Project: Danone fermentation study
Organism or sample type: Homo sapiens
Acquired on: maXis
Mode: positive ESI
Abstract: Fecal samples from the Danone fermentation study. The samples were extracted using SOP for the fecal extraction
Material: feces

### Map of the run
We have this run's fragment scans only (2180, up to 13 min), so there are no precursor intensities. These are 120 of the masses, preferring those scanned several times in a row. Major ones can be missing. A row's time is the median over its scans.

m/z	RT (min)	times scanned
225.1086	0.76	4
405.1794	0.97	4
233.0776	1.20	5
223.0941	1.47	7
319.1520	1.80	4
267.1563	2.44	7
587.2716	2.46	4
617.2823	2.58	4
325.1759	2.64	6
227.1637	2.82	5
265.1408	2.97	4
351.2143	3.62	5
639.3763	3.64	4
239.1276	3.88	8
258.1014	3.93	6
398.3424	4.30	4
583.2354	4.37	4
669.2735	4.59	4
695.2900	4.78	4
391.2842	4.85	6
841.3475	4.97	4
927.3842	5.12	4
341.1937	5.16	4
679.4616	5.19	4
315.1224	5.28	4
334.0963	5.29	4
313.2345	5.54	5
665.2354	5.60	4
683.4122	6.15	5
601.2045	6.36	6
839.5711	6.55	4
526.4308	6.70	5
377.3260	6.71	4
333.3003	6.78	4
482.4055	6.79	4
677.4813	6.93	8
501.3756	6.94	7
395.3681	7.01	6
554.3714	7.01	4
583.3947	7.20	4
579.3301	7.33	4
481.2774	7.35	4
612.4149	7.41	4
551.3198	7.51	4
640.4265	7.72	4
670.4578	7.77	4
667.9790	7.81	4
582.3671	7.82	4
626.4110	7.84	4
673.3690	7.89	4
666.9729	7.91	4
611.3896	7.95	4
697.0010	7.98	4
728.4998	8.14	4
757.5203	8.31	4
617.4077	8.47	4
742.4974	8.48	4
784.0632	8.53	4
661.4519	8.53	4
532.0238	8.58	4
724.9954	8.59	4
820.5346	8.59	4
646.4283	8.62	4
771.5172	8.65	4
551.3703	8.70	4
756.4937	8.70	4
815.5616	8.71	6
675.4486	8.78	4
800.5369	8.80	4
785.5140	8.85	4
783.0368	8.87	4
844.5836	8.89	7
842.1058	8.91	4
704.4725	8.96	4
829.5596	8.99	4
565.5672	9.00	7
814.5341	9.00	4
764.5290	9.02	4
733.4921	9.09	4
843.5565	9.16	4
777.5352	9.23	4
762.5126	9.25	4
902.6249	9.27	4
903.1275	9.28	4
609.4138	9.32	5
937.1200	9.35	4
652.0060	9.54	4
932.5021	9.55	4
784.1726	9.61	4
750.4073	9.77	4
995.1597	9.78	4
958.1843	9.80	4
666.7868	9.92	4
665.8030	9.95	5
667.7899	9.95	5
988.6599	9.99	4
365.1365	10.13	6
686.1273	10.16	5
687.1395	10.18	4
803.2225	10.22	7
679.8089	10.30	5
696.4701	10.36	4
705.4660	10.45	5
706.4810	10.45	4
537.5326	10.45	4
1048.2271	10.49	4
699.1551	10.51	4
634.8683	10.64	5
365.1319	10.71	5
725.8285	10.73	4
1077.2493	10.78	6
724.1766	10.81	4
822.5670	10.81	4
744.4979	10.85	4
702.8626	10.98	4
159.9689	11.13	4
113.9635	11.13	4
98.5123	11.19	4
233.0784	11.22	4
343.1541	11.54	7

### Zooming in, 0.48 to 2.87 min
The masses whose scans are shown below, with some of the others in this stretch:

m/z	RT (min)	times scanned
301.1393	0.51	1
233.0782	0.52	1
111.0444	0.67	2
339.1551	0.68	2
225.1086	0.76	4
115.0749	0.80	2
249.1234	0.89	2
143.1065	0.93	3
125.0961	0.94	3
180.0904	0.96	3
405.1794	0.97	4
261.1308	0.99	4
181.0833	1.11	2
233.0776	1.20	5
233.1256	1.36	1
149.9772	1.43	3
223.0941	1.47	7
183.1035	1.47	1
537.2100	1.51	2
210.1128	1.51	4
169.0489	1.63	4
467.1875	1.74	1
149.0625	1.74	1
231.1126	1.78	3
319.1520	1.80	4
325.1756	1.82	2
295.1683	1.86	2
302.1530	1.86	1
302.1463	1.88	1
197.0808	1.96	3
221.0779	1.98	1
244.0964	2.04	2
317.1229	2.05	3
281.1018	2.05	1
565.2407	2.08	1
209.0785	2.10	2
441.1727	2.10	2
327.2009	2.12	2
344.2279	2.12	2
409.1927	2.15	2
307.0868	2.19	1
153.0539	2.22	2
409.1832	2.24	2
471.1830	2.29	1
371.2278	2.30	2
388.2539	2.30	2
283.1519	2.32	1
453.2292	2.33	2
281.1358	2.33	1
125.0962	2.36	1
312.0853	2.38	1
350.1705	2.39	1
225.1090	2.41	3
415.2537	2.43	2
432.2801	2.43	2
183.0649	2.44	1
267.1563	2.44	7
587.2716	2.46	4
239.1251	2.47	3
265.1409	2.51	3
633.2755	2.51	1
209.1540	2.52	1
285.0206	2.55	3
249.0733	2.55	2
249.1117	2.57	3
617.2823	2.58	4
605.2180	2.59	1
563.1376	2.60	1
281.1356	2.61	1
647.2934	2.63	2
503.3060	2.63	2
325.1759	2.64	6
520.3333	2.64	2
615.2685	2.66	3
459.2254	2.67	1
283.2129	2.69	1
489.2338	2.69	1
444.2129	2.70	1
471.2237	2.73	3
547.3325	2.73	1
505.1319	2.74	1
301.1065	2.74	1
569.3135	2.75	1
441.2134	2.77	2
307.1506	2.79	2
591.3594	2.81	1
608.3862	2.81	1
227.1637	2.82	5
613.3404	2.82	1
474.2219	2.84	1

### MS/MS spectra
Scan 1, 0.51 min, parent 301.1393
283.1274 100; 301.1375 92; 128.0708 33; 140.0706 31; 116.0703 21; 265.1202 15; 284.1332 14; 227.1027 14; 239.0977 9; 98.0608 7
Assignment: C13H21N2O6+; most likely C13H20N2O6 as [M+H]+. No structure assigned.
Assigned peaks: m/z 98.0608 C5H8NO+; m/z 116.0703 C5H10NO2+; m/z 128.0708 C6H10NO2+; m/z 140.0706 C7H10NO2+; m/z 227.1027 C10H15N2O4+ (C3H6O2 lost); m/z 283.1274 C13H19N2O5+ (H2O lost); m/z 301.1375 C13H21N2O6+ (precursor)
Chance of each structure for C13H20N2O6 [M+H]+: O=C(O)C1CCCN1C(=O)C1CCC(=O)N1CC(O)CO (in silico): 0.12; other: 0.88

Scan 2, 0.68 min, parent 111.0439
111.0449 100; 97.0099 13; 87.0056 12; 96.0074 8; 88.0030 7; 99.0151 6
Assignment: Ion formula probably C6H7O2+. This scan alone may not settle the call.

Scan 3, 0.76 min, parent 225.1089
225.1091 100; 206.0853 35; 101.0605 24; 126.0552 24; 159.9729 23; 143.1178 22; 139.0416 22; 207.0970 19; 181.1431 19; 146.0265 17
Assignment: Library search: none. No formula scored well. Neutral losses: H2O to 207.0970.

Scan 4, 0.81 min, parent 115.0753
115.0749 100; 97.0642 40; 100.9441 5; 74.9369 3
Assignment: C6H11O2+; most likely C6H10O2 as [M+H]+. No structure assigned. This scan alone may not settle the call.
Assigned peaks: m/z 97.0642 C6H9O+ (H2O lost); m/z 115.0749 C6H11O2+ (precursor)
Chance of each structure for C6H10O2 [M+H]+: Caprolactone, O=C1CCCCCO1: 0.28; 5-Hexanolide, CC1CCCC(=O)O1: 0.04; Hexane-2,5-dione, CC(=O)CCC(C)=O: 0.04; Gamma-Caprolactone, CCC1CCC(=O)O1: 0.03; other: 0.61

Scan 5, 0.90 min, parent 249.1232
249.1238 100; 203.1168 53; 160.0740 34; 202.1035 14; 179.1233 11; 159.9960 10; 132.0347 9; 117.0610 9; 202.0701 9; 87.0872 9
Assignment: C13H17N2O3+; most likely C13H16N2O3 as [M+H]+. No structure assigned.

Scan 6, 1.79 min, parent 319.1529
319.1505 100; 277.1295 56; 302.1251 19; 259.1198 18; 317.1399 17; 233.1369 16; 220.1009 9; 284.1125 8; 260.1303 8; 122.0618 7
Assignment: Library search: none. No formula scored well. Neutral losses: NH3 to 302.1251.

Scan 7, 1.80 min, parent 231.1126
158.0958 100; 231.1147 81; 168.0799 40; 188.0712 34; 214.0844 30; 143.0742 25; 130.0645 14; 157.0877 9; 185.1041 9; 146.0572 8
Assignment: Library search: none. Formula candidates: C13H15N2O2+, score 0.94. The first would be C13H14N2O2 as [M+H]+. If C13H15N2O2+: fragment formulas: 188.0712 C11H10NO2+, 168.0799 C12H10N+, 158.0958 C11H12N+, 130.0645 C9H8N+.

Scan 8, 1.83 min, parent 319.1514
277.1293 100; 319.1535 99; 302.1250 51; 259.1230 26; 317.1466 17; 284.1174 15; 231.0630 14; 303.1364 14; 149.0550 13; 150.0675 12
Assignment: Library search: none. No formula scored well. Neutral losses: NH3 to 302.1250.

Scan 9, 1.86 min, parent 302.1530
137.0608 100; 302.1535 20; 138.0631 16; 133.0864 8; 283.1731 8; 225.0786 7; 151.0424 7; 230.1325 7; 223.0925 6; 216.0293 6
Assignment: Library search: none. Formula candidates: C13H24N3O3S+, score 0.43. Fragments with one fitting formula: 133.0864 C6H13O3+.

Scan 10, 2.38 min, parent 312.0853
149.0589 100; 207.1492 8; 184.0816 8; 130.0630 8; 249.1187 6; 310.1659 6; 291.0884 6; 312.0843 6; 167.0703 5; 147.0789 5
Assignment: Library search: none. Formula candidates: C10H19NO8P+, score 0.45.

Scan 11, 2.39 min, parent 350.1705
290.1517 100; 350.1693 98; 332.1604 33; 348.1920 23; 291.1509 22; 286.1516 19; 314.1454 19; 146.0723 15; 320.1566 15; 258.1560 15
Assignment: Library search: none. Formula candidates: C17H24N3O5+, score 0.58. The first would be C17H23N3O5 as [M+H]+. Neutral losses: H2O to 332.1604.

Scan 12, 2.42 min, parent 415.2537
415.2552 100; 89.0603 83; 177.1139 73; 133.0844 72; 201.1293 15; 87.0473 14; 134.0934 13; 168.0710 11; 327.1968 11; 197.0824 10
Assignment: Likely Nonaethylene glycol, OCCOCCOCCOCCOCCOCCOCCOCCOCCO (C18H38O10, [M+H]+).

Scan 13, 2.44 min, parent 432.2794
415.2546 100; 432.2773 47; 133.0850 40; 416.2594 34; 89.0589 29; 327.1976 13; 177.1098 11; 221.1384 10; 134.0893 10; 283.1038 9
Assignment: Appears at about the same time as scan 12, and the two masses fit one molecule, C18H38O10, as [M+H]+ there and [M+NH4]+ here. So this ion is probably C18H42NO10+.
Assigned peaks: m/z 89.0589 C4H9O2+; m/z 133.0850 C6H13O3+; m/z 221.1384 C10H21O5+; m/z 415.2546 C18H39O10+ (NH3 lost); m/z 432.2773 C18H42NO10+ (precursor)

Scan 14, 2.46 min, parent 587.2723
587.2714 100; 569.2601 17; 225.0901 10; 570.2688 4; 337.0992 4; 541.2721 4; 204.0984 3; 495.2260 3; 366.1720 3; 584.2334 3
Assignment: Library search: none. No formula scored well. Neutral losses: H2O to 569.2601.

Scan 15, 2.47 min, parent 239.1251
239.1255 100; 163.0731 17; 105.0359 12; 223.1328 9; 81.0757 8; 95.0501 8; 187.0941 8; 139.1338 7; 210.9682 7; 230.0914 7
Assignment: Ion formula probably C11H20NaO4+. This scan alone may not settle the call.

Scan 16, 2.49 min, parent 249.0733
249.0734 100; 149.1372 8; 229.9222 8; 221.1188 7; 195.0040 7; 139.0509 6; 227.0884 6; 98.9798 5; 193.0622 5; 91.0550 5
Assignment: Ion formula probably C11H14NaO5+. This scan alone may not settle the call.

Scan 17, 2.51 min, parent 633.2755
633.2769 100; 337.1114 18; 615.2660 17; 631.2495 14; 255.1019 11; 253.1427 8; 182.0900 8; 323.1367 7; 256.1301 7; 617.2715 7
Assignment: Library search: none. No formula scored well. Neutral losses: H2O to 615.2660.

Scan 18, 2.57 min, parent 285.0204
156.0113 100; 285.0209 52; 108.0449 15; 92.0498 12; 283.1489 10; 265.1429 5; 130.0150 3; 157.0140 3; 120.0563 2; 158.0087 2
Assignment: Likely Sulfachloropyridazine, Nc1ccc(S(=O)(=O)Nc2ccc(Cl)nn2)cc1 (C10H9ClN4O2S, [M+H]+). Class: Benzene and substituted derivatives.
Assigned peaks: m/z 92.0498 C6H6N+ (piece *c1ccc(N)cc1); m/z 108.0449 C6H6NO+; m/z 156.0113 C6H6NO2S+ (piece *S(=O)(=O)c1ccc(N)cc1); m/z 285.0209 C10H10ClN4O2S+ (precursor)
Chance of each structure for C10H9ClN4O2S [M+H]+: Sulfachloropyridazine, Nc1ccc(S(=O)(=O)Nc2ccc(Cl)nn2)cc1: 0.88; Sulfaclozine, Nc1ccc(S(=O)(=O)Nc2cncc(Cl)n2)cc1: 0.04; other: 0.08

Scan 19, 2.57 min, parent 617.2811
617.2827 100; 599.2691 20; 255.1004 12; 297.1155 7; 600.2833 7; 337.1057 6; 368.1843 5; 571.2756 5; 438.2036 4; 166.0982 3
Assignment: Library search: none. No formula scored well. Neutral losses: H2O to 599.2691, CH2O2 to 571.2756.

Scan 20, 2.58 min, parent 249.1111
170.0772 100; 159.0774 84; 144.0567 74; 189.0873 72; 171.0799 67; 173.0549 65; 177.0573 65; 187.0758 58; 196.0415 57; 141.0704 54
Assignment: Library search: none. No formula scored well. Fragments with one fitting formula: 141.0704 C11H9+.

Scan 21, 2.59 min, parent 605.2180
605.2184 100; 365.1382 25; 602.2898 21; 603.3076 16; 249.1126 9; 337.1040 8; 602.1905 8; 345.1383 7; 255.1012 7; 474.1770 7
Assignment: Ion formula C28H38NaO13+; adduct and structure open. This scan alone may not settle the call.

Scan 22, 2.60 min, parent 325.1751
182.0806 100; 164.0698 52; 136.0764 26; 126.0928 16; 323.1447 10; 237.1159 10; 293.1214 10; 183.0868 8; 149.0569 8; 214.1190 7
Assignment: Ion formula probably C16H25N2O5+.
Assigned peaks: m/z 136.0764 C8H10NO+; m/z 164.0698 C9H10NO2+; m/z 182.0806 C9H12NO3+; m/z 237.1159 C16H15NO+•

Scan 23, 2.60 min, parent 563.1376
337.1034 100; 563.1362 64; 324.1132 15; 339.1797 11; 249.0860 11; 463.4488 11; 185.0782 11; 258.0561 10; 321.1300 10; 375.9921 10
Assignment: Ion formula probably C24H28NaO14+. This scan alone may not settle the call.
Assigned peaks: m/z 185.0782 C7H14NaO4+; m/z 321.1300 C15H22NaO6+; m/z 337.1034 C18H18NaO5+; m/z 375.9921 C12H8O14+•; m/z 563.1362 C24H28NaO14+ (precursor)

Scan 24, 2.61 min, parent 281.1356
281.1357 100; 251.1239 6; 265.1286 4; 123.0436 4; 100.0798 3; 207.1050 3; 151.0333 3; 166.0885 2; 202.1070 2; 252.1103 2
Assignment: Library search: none. No formula scored well. Neutral losses: CH2O to 251.1239.

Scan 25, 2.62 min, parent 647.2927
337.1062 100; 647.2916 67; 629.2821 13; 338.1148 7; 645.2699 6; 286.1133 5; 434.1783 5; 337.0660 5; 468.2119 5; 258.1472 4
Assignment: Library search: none. Formula candidates: C34H42F3N2O7+, score 0.73; C31H43N4O11+, score 0.22. The first would be C34H41F3N2O7 as [M+H]+. If C34H42F3N2O7+: fragments: 629.2821 C34H40F3N2O6+, 338.1148 C21H15F3N+. Neutral losses: H2O to 629.2821.

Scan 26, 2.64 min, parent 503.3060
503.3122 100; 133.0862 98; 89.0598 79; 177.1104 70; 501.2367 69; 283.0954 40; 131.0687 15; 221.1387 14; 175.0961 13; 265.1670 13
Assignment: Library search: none. No formula scored well. Fragments with one fitting formula: 133.0862 C6H13O3+, 89.0598 C4H9O2+. Often a marker: 133.0862 (polyethylene glycol unit), 89.0598 (polyethylene glycol unit); isomers are possible.

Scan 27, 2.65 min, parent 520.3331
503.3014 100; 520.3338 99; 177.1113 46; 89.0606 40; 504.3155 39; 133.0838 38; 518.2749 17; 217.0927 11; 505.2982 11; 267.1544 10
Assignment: Ion formula C22H50NO12+; adduct and structure open. This scan alone may not settle the call.

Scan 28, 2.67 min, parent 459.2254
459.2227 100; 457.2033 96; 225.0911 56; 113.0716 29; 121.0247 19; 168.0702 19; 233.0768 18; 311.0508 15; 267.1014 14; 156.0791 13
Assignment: Ion formula probably C23H31N4O6+. This scan alone may not settle the call.
Assigned peaks: m/z 113.0716 C5H9N2O+; m/z 121.0247 C2H5N2O4+; m/z 225.0911 C15H13O2+; m/z 233.0768 C8H13N2O6+; m/z 267.1014 C17H15O3+; m/z 459.2227 C23H31N4O6+ (precursor)

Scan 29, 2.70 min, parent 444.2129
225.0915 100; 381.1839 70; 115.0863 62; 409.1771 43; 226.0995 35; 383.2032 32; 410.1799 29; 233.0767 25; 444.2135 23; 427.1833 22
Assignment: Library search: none. No formula scored well. Neutral losses: H2O + NH3 to 409.1771. Fragments with one fitting formula: 115.0863 C5H11N2O+.

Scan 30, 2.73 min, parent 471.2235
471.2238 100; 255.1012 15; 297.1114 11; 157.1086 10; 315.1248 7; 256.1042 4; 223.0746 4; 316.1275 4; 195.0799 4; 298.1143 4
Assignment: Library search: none. Formula candidates: C24H31N4O6+, score 0.09.

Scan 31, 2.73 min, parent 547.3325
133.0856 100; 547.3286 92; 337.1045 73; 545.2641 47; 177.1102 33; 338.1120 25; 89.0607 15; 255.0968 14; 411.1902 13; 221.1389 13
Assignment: [M+H]+ of C24H50O13; best candidate, uncertain: dodecaethylene glycol, OCCOCCOCCOCCOCCOCCOCCOCCOCCOCCOCCOCCO.

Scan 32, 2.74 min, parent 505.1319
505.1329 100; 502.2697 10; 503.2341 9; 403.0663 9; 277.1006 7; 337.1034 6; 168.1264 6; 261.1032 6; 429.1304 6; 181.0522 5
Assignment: Ion formula probably C22H26NaO12+. This scan alone may not settle the call.

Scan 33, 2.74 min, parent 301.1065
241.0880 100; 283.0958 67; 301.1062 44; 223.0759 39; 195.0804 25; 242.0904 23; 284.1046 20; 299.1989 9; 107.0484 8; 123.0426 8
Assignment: C17H17O5+; most likely C17H16O5 as [M+H]+. No structure assigned.
Assigned peaks: m/z 107.0484 C7H7O+; m/z 195.0804 C14H11O+; m/z 223.0759 C15H11O2+ (C2H6O3 lost); m/z 283.0958 C17H15O4+ (H2O lost); m/z 284.1046 C17H16O4+•; m/z 301.1062 C17H17O5+ (precursor)

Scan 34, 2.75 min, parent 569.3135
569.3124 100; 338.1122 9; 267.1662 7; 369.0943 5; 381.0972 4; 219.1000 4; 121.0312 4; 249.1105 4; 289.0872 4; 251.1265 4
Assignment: Appears at about the same time as scan 31, and the two masses fit one molecule, C24H50O13, as [M+H]+ there and [M+Na]+ here. So this ion is probably C24H50NaO13+.

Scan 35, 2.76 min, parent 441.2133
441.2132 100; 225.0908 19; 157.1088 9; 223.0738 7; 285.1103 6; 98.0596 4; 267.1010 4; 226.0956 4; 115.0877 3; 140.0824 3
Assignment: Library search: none. Formula candidates: C23H29N4O5+, score 0.75. The first would be C23H28N4O5 as [M+H]+. If C23H29N4O5+: assigned ions: 267.1010 C17H15O3+, 225.0908 C15H13O2+, 157.1088 C6H13N4O+, 140.0824 C6H10N3O+, 98.0596 C5H8NO+.

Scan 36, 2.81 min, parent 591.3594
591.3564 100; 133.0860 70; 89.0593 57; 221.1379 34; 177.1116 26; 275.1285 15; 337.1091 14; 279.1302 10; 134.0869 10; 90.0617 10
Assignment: Likely HO-PEG13-OH, OCCOCCOCCOCCOCCOCCOCCOCCOCCOCCOCCOCCOCCO (C26H54O14, [M+H]+). Class: Organooxygen compounds.
Assigned peaks: m/z 89.0593 C4H9O2+ (piece *CCOCCO); m/z 133.0860 C6H13O3+ (piece *CCOCCOCCO); m/z 177.1116 C8H17O4+ (piece *CCOCCOCCOCCO); m/z 221.1379 C10H21O5+ (piece *CCOCCOCCOCCOCCO); m/z 275.1285 C16H19O4+; m/z 591.3564 C26H55O14+ (precursor)
Chance of each structure for C26H54O14 [M+H]+: HO-PEG13-OH, OCCOCCOCCOCCOCCOCCOCCOCCOCCOCCOCCOCCOCCO: 0.83; other: 0.17

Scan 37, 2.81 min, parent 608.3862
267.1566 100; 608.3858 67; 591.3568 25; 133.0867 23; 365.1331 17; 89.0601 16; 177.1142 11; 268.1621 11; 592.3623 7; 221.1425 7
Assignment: Appears at about the same time as scan 36, and together they fit one molecule, C26H54O14, as [M+H]+ there and [M+NH4]+ here. The ion is then C26H58NO14+.

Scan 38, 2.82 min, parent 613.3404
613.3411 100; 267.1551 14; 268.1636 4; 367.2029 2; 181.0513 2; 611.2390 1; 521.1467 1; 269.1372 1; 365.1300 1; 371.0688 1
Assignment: Elutes with scan 36, and together they fit one molecule, C26H54O14, as [M+H]+ there and [M+Na]+ here. Likely HO-PEG13-OH, OCCOCCOCCOCCOCCOCCOCCOCCOCCOCCOCCOCCOCCO (C26H54O14, [M+Na]+). This ion alone may not settle the call.
Assigned peaks: m/z 269.1372 C14H21O5+; m/z 365.1300 C11H25O13+; m/z 613.3411 C26H54NaO14+ (precursor)

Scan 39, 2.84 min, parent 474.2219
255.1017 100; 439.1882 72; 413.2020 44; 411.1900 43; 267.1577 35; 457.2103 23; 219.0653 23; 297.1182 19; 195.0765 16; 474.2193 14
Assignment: Ion formula probably C24H32N3O7+. This scan alone may not settle the call.
Assigned peaks: m/z 195.0765 C9H11N2O3+; m/z 219.0653 C12H11O4+; m/z 255.1017 C16H15O3+; m/z 411.1900 C23H27N2O5+ (CH5NO2 lost); m/z 439.1882 C24H27N2O6+ (H2O + NH3 lost); m/z 474.2193 C24H32N3O7+ (precursor)

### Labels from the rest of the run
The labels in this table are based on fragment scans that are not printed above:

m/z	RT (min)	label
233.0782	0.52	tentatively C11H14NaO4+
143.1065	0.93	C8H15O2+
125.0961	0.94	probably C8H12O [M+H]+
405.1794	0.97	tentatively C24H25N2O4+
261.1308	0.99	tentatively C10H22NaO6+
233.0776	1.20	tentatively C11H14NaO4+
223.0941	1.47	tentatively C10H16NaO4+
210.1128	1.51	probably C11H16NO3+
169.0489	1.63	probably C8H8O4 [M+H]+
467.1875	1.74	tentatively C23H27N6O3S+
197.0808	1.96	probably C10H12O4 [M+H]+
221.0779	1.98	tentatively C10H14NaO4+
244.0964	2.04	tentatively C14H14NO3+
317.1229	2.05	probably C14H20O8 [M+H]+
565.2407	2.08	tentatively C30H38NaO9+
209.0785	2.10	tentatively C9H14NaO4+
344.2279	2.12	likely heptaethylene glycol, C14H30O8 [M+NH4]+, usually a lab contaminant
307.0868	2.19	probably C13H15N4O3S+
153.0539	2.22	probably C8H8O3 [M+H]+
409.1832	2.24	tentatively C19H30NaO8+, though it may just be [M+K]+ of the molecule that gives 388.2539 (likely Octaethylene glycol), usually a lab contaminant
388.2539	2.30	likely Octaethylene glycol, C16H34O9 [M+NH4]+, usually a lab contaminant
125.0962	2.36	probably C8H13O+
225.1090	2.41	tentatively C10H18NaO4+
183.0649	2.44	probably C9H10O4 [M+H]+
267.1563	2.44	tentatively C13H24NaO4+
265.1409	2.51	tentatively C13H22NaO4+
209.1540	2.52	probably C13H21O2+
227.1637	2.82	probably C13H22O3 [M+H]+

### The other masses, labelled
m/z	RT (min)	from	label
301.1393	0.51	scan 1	probably C13H20N2O6 [M+H]+
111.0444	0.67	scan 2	tentatively C6H7O2+
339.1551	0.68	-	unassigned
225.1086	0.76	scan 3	unassigned
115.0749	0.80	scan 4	probably C6H10O2 [M+H]+
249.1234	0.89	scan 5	probably C13H16N2O3 [M+H]+
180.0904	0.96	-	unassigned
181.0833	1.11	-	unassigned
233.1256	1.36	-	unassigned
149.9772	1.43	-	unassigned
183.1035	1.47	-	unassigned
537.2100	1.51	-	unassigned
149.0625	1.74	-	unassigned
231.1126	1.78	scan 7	unassigned
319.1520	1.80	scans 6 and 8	unassigned
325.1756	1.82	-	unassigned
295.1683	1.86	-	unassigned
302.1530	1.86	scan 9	unassigned
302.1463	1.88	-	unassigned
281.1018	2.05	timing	probably [M+H-2H2O]+ of the molecule that gives 317.1229 (C14H20O8)
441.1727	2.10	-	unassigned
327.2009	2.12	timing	probably [M+H]+ of the molecule that gives 344.2279 (likely heptaethylene glycol), usually a lab contaminant
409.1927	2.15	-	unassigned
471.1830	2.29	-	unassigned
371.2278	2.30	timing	probably [M+H]+ of the molecule that gives 388.2539 (likely Octaethylene glycol), usually a lab contaminant
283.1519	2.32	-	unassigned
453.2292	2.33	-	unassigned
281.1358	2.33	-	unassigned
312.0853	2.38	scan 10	unassigned
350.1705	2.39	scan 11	unassigned
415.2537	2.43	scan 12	likely Nonaethylene glycol, C18H38O10 [M+H]+, usually a lab contaminant
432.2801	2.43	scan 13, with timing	probably [M+NH4]+ of the molecule that gives 415.2537 (likely Nonaethylene glycol), usually a lab contaminant
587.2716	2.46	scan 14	unassigned
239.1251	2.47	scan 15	tentatively C11H20NaO4+
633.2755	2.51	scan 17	unassigned
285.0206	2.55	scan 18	likely Sulfachloropyridazine, C10H9ClN4O2S [M+H]+, often an added standard
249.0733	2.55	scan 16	tentatively C11H14NaO5+
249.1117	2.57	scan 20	unassigned
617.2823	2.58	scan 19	unassigned
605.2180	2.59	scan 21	probably C28H38NaO13+
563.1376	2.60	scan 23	tentatively C24H28NaO14+
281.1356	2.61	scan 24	unassigned
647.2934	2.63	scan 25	unassigned
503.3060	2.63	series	probably a PEG-type polymer or detergent, one of a series 44.026 Da apart in neutral mass
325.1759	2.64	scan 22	tentatively C16H25N2O5+
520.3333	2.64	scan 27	probably C22H50NO12+, in a PEG-type series, so probably a contaminant
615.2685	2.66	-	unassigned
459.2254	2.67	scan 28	tentatively C23H31N4O6+
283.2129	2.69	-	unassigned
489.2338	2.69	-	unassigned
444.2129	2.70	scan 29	unassigned
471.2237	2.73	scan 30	unassigned
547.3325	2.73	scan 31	tentatively dodecaethylene glycol, C24H50O13 [M+H]+, usually a lab contaminant
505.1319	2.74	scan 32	tentatively C22H26NaO12+
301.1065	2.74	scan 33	probably C17H16O5 [M+H]+
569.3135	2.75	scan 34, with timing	probably [M+Na]+ of the molecule that gives 547.3325 (tentatively dodecaethylene glycol), usually a lab contaminant
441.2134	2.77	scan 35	unassigned
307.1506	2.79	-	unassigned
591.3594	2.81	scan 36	likely HO-PEG13-OH, C26H54O14 [M+H]+, usually a lab contaminant
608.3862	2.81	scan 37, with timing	probably [M+NH4]+ of the molecule that gives 591.3594 (likely HO-PEG13-OH), usually a lab contaminant
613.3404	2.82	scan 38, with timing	probably [M+Na]+ of the molecule that gives 591.3594 (likely HO-PEG13-OH), usually a lab contaminant
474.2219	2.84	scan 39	tentatively C24H32N3O7+

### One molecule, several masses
- At 2.05 min, 2 masses probably come from one molecule, C14H20O8: 317.1229 [M+H]+ and 281.1018 [M+H-2H2O]+.
- At 2.12 min, 2 masses probably come from one molecule, likely heptaethylene glycol (C14H30O8), usually a lab contaminant: 344.2279 [M+NH4]+ and 327.2009 [M+H]+.
- At 2.30 min, 2 masses probably come from one molecule, likely Octaethylene glycol (C16H34O9), usually a lab contaminant: 388.2539 [M+NH4]+ and 371.2278 [M+H]+.
- At 2.43 min, 2 masses probably come from one molecule, likely Nonaethylene glycol (C18H38O10), usually a lab contaminant: 415.2537 [M+H]+ and 432.2801 [M+NH4]+.
- At 2.73 min, 2 masses probably come from one molecule, tentatively dodecaethylene glycol (C24H50O13), usually a lab contaminant: 547.3325 [M+H]+ and 569.3135 [M+Na]+.
- At 2.81 min, 3 masses probably come from one molecule, likely HO-PEG13-OH (C26H54O14), usually a lab contaminant: 591.3594 [M+H]+, 613.3404 [M+Na]+ and 608.3862 [M+NH4]+.